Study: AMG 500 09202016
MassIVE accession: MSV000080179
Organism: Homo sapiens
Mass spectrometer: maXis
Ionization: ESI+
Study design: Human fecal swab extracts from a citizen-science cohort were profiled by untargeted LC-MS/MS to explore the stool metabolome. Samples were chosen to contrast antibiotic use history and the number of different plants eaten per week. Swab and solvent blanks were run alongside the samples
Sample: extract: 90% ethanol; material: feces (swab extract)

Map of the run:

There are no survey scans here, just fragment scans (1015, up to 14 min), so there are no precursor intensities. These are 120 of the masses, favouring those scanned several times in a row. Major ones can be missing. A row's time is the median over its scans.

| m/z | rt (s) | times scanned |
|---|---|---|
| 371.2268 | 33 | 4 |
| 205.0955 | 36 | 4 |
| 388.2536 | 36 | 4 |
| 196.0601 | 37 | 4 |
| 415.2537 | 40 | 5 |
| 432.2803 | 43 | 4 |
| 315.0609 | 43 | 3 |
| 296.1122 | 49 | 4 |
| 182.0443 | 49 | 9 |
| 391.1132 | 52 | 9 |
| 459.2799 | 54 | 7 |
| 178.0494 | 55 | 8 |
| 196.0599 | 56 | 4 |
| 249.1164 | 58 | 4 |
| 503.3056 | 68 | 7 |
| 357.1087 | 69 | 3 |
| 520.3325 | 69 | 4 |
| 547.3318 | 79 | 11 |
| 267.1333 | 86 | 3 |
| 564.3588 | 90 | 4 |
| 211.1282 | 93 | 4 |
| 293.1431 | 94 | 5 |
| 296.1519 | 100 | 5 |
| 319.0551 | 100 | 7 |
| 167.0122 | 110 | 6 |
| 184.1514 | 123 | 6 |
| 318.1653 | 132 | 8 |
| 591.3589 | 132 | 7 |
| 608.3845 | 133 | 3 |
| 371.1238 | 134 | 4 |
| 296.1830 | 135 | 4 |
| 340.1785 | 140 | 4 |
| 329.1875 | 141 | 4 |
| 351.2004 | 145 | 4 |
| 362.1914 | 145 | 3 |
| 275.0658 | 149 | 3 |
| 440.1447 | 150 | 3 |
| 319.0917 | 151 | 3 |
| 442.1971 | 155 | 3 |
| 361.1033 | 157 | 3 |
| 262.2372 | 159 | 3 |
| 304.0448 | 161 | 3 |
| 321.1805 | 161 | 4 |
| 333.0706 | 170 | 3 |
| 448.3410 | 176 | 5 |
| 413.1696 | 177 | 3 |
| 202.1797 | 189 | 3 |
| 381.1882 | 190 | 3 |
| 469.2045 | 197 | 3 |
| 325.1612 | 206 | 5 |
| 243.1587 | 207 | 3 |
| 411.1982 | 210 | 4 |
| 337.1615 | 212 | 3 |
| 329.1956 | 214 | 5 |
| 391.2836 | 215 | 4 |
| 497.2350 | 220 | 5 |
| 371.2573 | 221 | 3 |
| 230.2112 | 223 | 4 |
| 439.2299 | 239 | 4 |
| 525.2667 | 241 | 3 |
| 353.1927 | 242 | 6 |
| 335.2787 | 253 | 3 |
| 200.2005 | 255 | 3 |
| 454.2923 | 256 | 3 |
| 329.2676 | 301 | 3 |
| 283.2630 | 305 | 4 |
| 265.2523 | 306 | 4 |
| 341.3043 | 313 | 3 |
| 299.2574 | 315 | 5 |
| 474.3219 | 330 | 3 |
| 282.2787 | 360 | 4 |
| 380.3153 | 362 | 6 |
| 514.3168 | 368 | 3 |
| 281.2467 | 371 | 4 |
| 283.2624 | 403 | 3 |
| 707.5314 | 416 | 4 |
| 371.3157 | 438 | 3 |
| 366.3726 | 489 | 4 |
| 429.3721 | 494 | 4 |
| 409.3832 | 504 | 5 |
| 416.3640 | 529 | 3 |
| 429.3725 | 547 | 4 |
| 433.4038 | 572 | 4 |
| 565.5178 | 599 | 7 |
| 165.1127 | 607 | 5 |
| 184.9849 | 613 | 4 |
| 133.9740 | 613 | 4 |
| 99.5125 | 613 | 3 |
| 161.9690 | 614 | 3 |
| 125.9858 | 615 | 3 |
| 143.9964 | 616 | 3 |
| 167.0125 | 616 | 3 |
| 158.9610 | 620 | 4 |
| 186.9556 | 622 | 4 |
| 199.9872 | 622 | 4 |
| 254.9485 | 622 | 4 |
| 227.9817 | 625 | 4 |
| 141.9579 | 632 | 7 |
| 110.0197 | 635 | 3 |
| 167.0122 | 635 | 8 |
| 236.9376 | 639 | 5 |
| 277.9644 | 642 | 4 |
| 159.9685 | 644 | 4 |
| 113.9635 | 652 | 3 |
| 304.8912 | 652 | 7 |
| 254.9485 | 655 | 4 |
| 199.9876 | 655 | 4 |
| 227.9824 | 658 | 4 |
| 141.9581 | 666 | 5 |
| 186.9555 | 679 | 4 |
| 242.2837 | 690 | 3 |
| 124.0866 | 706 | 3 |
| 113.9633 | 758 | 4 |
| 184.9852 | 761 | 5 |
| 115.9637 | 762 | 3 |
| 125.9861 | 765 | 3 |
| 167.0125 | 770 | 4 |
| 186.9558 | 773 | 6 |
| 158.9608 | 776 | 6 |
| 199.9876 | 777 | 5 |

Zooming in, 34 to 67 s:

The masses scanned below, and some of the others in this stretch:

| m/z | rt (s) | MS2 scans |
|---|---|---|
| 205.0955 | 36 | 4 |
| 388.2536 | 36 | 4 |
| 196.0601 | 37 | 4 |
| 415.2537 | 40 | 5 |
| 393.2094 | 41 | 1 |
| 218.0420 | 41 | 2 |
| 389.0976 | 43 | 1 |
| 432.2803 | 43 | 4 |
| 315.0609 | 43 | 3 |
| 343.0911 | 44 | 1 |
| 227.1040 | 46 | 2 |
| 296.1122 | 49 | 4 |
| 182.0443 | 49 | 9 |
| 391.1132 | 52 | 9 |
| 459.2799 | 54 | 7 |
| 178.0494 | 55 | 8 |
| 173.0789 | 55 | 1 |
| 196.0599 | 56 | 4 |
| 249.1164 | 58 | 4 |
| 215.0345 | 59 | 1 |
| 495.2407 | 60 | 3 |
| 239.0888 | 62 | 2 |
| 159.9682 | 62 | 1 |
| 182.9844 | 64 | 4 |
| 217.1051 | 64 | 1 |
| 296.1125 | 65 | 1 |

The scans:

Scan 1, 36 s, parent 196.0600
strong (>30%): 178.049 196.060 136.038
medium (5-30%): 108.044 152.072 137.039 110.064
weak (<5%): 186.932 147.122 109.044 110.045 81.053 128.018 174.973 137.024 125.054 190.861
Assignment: Level 2: N-Acetyl Mesalazine | C9H9NO4 | [M+H]+ | CC(=O)Nc1ccc(O)c(C(=O)O)c1.
Peaks:
- 108.044 = C6H6NO+ loss of C3H4O3
- 136.038 = C7H6NO2+ loss of C2H4O2
- 178.049 = C9H8NO3+ loss of H2O
- 196.060 = C9H10NO4+ (precursor)

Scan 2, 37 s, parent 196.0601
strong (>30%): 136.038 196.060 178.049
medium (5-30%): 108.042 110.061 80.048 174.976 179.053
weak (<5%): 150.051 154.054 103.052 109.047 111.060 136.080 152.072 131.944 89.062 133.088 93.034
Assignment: Neutral formula C9H9NO4 ([M+H]+); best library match N-Acetyl Mesalazine, SMILES CC(=O)Nc1ccc(O)c(C(=O)O)c1.
Peaks:
- 136.038 = C7H6NO2+ loss of C2H4O2
- 178.049 = C9H8NO3+ loss of H2O
- 196.060 = C9H10NO4+ (precursor)

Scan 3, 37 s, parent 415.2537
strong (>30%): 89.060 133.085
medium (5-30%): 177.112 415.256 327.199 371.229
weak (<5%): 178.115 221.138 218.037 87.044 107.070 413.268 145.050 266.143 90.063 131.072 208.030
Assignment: Level 3: C18H38O10 | [M+H]+ | Nonaethylene glycol or isomer | OCCOCCOCCOCCOCCOCCOCCOCCOCCO.
Peaks:
- 87.044 = C4H7O2+
- 89.060 = C4H9O2+
- 107.070 = C4H11O3+
- 133.085 = C6H13O3+
- 177.112 = C8H17O4+
- 221.138 = C10H21O5+
- 327.199 = C14H31O8+ loss of C4H8O2
- 371.229 = C16H35O9+ loss of C2H4O
- 415.256 = C18H39O10+ (precursor)

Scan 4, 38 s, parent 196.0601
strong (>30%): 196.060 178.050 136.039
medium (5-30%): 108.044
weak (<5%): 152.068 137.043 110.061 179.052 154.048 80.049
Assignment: The ion is C9H10NO4+.
Peaks:
- 108.044 = C6H6NO+ loss of C3H4O3
- 136.039 = C7H6NO2+ loss of C2H4O2
- 178.050 = C9H8NO3+ loss of H2O
- 196.060 = C9H10NO4+ (precursor)

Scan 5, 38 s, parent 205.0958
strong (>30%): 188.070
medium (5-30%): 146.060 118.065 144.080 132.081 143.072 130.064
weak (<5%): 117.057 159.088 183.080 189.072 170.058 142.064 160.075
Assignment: Level 2: Tryptophan | C11H12N2O2 | [M+H]+ | NC(Cc1c[nH]c2ccccc12)C(=O)O Could also be O=C(O)CNCc1c[nH]c2ccccc12. Compound class: Indoles and derivatives.
Peaks:
- 118.065 = C8H8N+ loss of C3H5NO2
- 130.064 = C9H8N+ loss of C2H5NO2
- 132.081 = C9H10N+ loss of C2H3NO2
- 142.064 = C10H8N+ loss of CH5NO2
- 144.080 = C10H10N+ loss of CH3NO2
- 146.060 = C9H8NO+ loss of C2H5NO
- 160.075 = C10H10NO+ loss of CH3NO
- 188.070 = C11H10NO2+ loss of NH3

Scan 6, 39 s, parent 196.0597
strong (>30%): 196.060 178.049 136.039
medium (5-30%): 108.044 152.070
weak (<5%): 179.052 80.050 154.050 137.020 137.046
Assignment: The ion is C9H10NO4+.
Peaks:
- 80.050 = C5H6N+
- 108.044 = C6H6NO+ loss of C3H4O3
- 136.039 = C7H6NO2+ loss of C2H4O2
- 152.070 = C8H10NO2+ loss of CO2
- 178.049 = C9H8NO3+ loss of H2O
- 196.060 = C9H10NO4+ (precursor)

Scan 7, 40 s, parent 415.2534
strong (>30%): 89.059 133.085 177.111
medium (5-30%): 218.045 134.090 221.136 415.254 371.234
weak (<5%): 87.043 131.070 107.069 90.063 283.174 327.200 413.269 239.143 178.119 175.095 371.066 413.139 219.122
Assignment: [M+H]+, C18H38O10, OCCOCCOCCOCCOCCOCCOCCOCCOCCO, Nonaethylene glycol [level 2].
Peaks:
- 87.043 = C4H7O2+
- 89.059 = C4H9O2+
- 107.069 = C4H11O3+
- 131.070 = C6H11O3+
- 133.085 = C6H13O3+
- 175.095 = C8H15O4+
- 177.111 = C8H17O4+
- 219.122 = C10H19O5+
- 283.174 = C12H27O7+
- 327.200 = C14H31O8+ loss of C4H8O2
- 415.254 = C18H39O10+ (precursor)

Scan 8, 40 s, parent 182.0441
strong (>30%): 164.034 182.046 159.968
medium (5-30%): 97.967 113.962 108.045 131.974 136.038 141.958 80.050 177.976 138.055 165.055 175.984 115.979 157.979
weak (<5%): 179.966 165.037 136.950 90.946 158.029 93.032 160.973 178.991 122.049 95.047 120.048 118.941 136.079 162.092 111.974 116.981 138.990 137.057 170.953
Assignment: Ion C8H8NO4+, likely [M+H]+ of C8H7NO4; structure open.
Peaks:
- 80.050 = C5H6N+
- 108.045 = C6H6NO+ loss of C2H2O3
- 136.038 = C7H6NO2+ loss of CH2O2
- 138.055 = C7H8NO2+ loss of CO2
- 164.034 = C8H6NO3+ loss of H2O
- 182.046 = C8H8NO4+ (precursor)

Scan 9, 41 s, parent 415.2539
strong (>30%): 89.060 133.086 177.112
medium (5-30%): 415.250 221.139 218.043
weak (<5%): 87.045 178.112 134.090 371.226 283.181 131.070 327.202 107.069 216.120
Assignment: Level 2: Nonaethylene glycol | C18H38O10 | [M+H]+ | OCCOCCOCCOCCOCCOCCOCCOCCOCCO.
Peaks:
- 89.060 = C4H9O2+
- 131.070 = C6H11O3+
- 133.086 = C6H13O3+
- 177.112 = C8H17O4+
- 221.139 = C10H21O5+
- 327.202 = C14H31O8+ loss of C4H8O2
- 371.226 = C16H35O9+ loss of C2H4O
- 415.250 = C18H39O10+ (precursor)

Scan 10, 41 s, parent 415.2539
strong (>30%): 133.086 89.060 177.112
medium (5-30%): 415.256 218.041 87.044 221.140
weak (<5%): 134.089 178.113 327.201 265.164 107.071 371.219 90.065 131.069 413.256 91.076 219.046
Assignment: Putatively Nonaethylene glycol (C18H38O10, [M+H]+): C(COCCOCCOCCOCCOCCOCCO)OCCOCCO Isomers are not excluded. Class: Organic oxygen compounds / Organooxygen compounds.
Peaks:
- 87.044 = C4H7O2+
- 89.060 = C4H9O2+
- 91.076 = C4H11O2+
- 131.069 = C6H11O3+
- 133.086 = C6H13O3+
- 177.112 = C8H17O4+
- 265.164 = C12H25O6+
- 327.201 = C14H31O8+ loss of C4H8O2
- 415.256 = C18H39O10+ (precursor)

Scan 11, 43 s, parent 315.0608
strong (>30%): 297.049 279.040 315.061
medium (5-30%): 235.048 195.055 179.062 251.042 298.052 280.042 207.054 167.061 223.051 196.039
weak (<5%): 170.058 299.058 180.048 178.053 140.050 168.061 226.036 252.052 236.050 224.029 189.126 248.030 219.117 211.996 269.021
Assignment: Ion C15H11N2O6+, likely [M+H]+ of C15H10N2O6; structure open.
Peaks:
- 167.061 = C11H7N2+
- 195.055 = C12H7N2O+
- 207.054 = C13H7N2O+
- 235.048 = C11H9NO5+•
- 251.042 = C11H9NO6+•
- 297.049 = C15H9N2O5+ loss of H2O
- 315.061 = C15H11N2O6+ (precursor)

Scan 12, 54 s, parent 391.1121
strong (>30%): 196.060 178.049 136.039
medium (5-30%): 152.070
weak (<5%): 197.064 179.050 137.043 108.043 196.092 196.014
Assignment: The ion is C18H19N2O8+. Likely class: Benzene and substituted derivatives.
Peaks:
- 136.039 = C7H6NO2+
- 152.070 = C8H10NO2+
- 178.049 = C9H8NO3+
- 196.060 = C9H10NO4+

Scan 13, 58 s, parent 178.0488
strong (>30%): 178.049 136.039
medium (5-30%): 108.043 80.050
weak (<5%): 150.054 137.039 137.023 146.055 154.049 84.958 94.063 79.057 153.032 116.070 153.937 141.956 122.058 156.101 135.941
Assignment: Likely N-Acetyl Mesalazine, CC(=O)Nc1ccc(O)c(C(=O)O)c1 (C9H9NO4, [M+H-H2O]+). Likely class: Benzene and substituted derivatives.
Structure candidates for C9H9NO4 [M+H-H2O]+, most likely first:
- 88% N-Acetyl Mesalazine, CC(=O)Nc1ccc(O)c(C(=O)O)c1
- 12% none of these
Peaks:
- 80.050 = C5H6N+ loss of C4H2O3
- 108.043 = C6H6NO+ loss of C3H2O2
- 136.039 = C7H6NO2+ loss of C2H2O
- 137.023 = C7H5O3+ loss of C2H3N
- 150.054 = C8H8NO2+ loss of CO
- 178.049 = C9H8NO3+ (precursor)

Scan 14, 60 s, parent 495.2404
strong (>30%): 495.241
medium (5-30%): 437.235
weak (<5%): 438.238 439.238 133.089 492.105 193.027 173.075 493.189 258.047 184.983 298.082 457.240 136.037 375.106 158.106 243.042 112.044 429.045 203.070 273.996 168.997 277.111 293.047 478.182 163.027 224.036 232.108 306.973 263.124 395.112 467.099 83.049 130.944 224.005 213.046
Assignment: Ion formula probably C20H40NaO12+.

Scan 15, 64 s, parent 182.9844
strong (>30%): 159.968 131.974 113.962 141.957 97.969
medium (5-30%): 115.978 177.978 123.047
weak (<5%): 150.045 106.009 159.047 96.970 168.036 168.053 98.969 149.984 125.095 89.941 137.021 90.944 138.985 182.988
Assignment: Reads as inorganic or metal-containing ion.

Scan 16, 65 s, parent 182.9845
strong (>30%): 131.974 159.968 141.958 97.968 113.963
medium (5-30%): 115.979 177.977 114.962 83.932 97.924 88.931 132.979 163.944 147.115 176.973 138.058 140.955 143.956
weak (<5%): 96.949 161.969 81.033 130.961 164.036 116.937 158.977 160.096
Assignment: Reads as inorganic or metal-containing ion.

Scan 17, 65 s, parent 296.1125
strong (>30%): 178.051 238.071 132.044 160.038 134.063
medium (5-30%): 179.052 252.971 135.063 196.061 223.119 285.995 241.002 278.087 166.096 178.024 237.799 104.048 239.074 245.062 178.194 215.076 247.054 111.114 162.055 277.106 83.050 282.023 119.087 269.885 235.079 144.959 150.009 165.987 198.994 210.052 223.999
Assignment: Ion formula probably C14H18NO6+.

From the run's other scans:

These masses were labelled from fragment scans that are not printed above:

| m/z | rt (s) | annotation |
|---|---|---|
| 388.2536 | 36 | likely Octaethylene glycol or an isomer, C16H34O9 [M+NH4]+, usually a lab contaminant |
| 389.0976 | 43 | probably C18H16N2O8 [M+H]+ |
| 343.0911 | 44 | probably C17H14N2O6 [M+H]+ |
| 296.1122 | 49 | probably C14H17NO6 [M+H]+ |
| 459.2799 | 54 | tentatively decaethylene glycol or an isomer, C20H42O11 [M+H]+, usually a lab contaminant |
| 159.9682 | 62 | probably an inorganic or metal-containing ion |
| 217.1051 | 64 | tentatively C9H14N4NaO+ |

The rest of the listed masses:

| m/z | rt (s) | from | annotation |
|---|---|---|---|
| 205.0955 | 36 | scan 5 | putatively Tryptophan or an isomer, C11H12N2O2 [M+H]+ |
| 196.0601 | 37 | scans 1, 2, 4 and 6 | putatively N-Acetyl Mesalazine, C9H9NO4 [M+H]+ |
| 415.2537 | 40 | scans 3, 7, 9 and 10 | putatively Nonaethylene glycol, C18H38O10 [M+H]+, usually a lab contaminant |
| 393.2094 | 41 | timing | probably [M+Na]+ of the molecule that gives 388.2536 (likely Octaethylene glycol or an isomer), usually a lab contaminant |
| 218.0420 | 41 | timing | probably [M+Na]+ of the molecule that gives 196.0601 (putatively N-Acetyl Mesalazine) |
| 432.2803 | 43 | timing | probably [M+NH4]+ of the molecule that gives 415.2537 (putatively Nonaethylene glycol), usually a lab contaminant |
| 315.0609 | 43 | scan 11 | probably C15H10N2O6 [M+H]+ |
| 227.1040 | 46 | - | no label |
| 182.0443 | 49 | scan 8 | probably C8H7NO4 [M+H]+ |
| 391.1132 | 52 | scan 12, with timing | probably [2M+H]+ of the molecule that gives 178.0494 (likely N-Acetyl Mesalazine) |
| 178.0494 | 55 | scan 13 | likely N-Acetyl Mesalazine, C9H9NO4 [M+H-H2O]+ |
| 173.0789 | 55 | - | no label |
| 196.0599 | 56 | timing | probably [M+H]+ of the molecule that gives 178.0494 (likely N-Acetyl Mesalazine) |
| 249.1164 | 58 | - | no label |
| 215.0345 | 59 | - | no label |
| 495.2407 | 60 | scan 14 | tentatively C20H40NaO12+ |
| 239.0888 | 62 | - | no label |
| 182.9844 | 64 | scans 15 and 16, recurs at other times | probably an inorganic or metal-containing ion (perhaps background, or a peak's tail) |
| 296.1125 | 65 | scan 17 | tentatively C14H18NO6+ |

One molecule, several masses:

- At 36 s, 2 masses probably come from one molecule, likely Octaethylene glycol or an isomer (C16H34O9), usually a lab contaminant: 388.2536 [M+NH4]+ and 393.2094 [M+Na]+.
- At 37 s, 2 masses probably come from one molecule, putatively N-Acetyl Mesalazine (C9H9NO4): 196.0601 [M+H]+ and 218.0420 [M+Na]+.
- At 40 s, 2 masses probably come from one molecule, putatively Nonaethylene glycol (C18H38O10), usually a lab contaminant: 415.2537 [M+H]+ and 432.2803 [M+NH4]+.
- At 55 s, 3 masses probably come from one molecule, likely N-Acetyl Mesalazine (C9H9NO4): 178.0494 [M+H-H2O]+, 196.0599 [M+H]+ and 391.1132 [2M+H]+.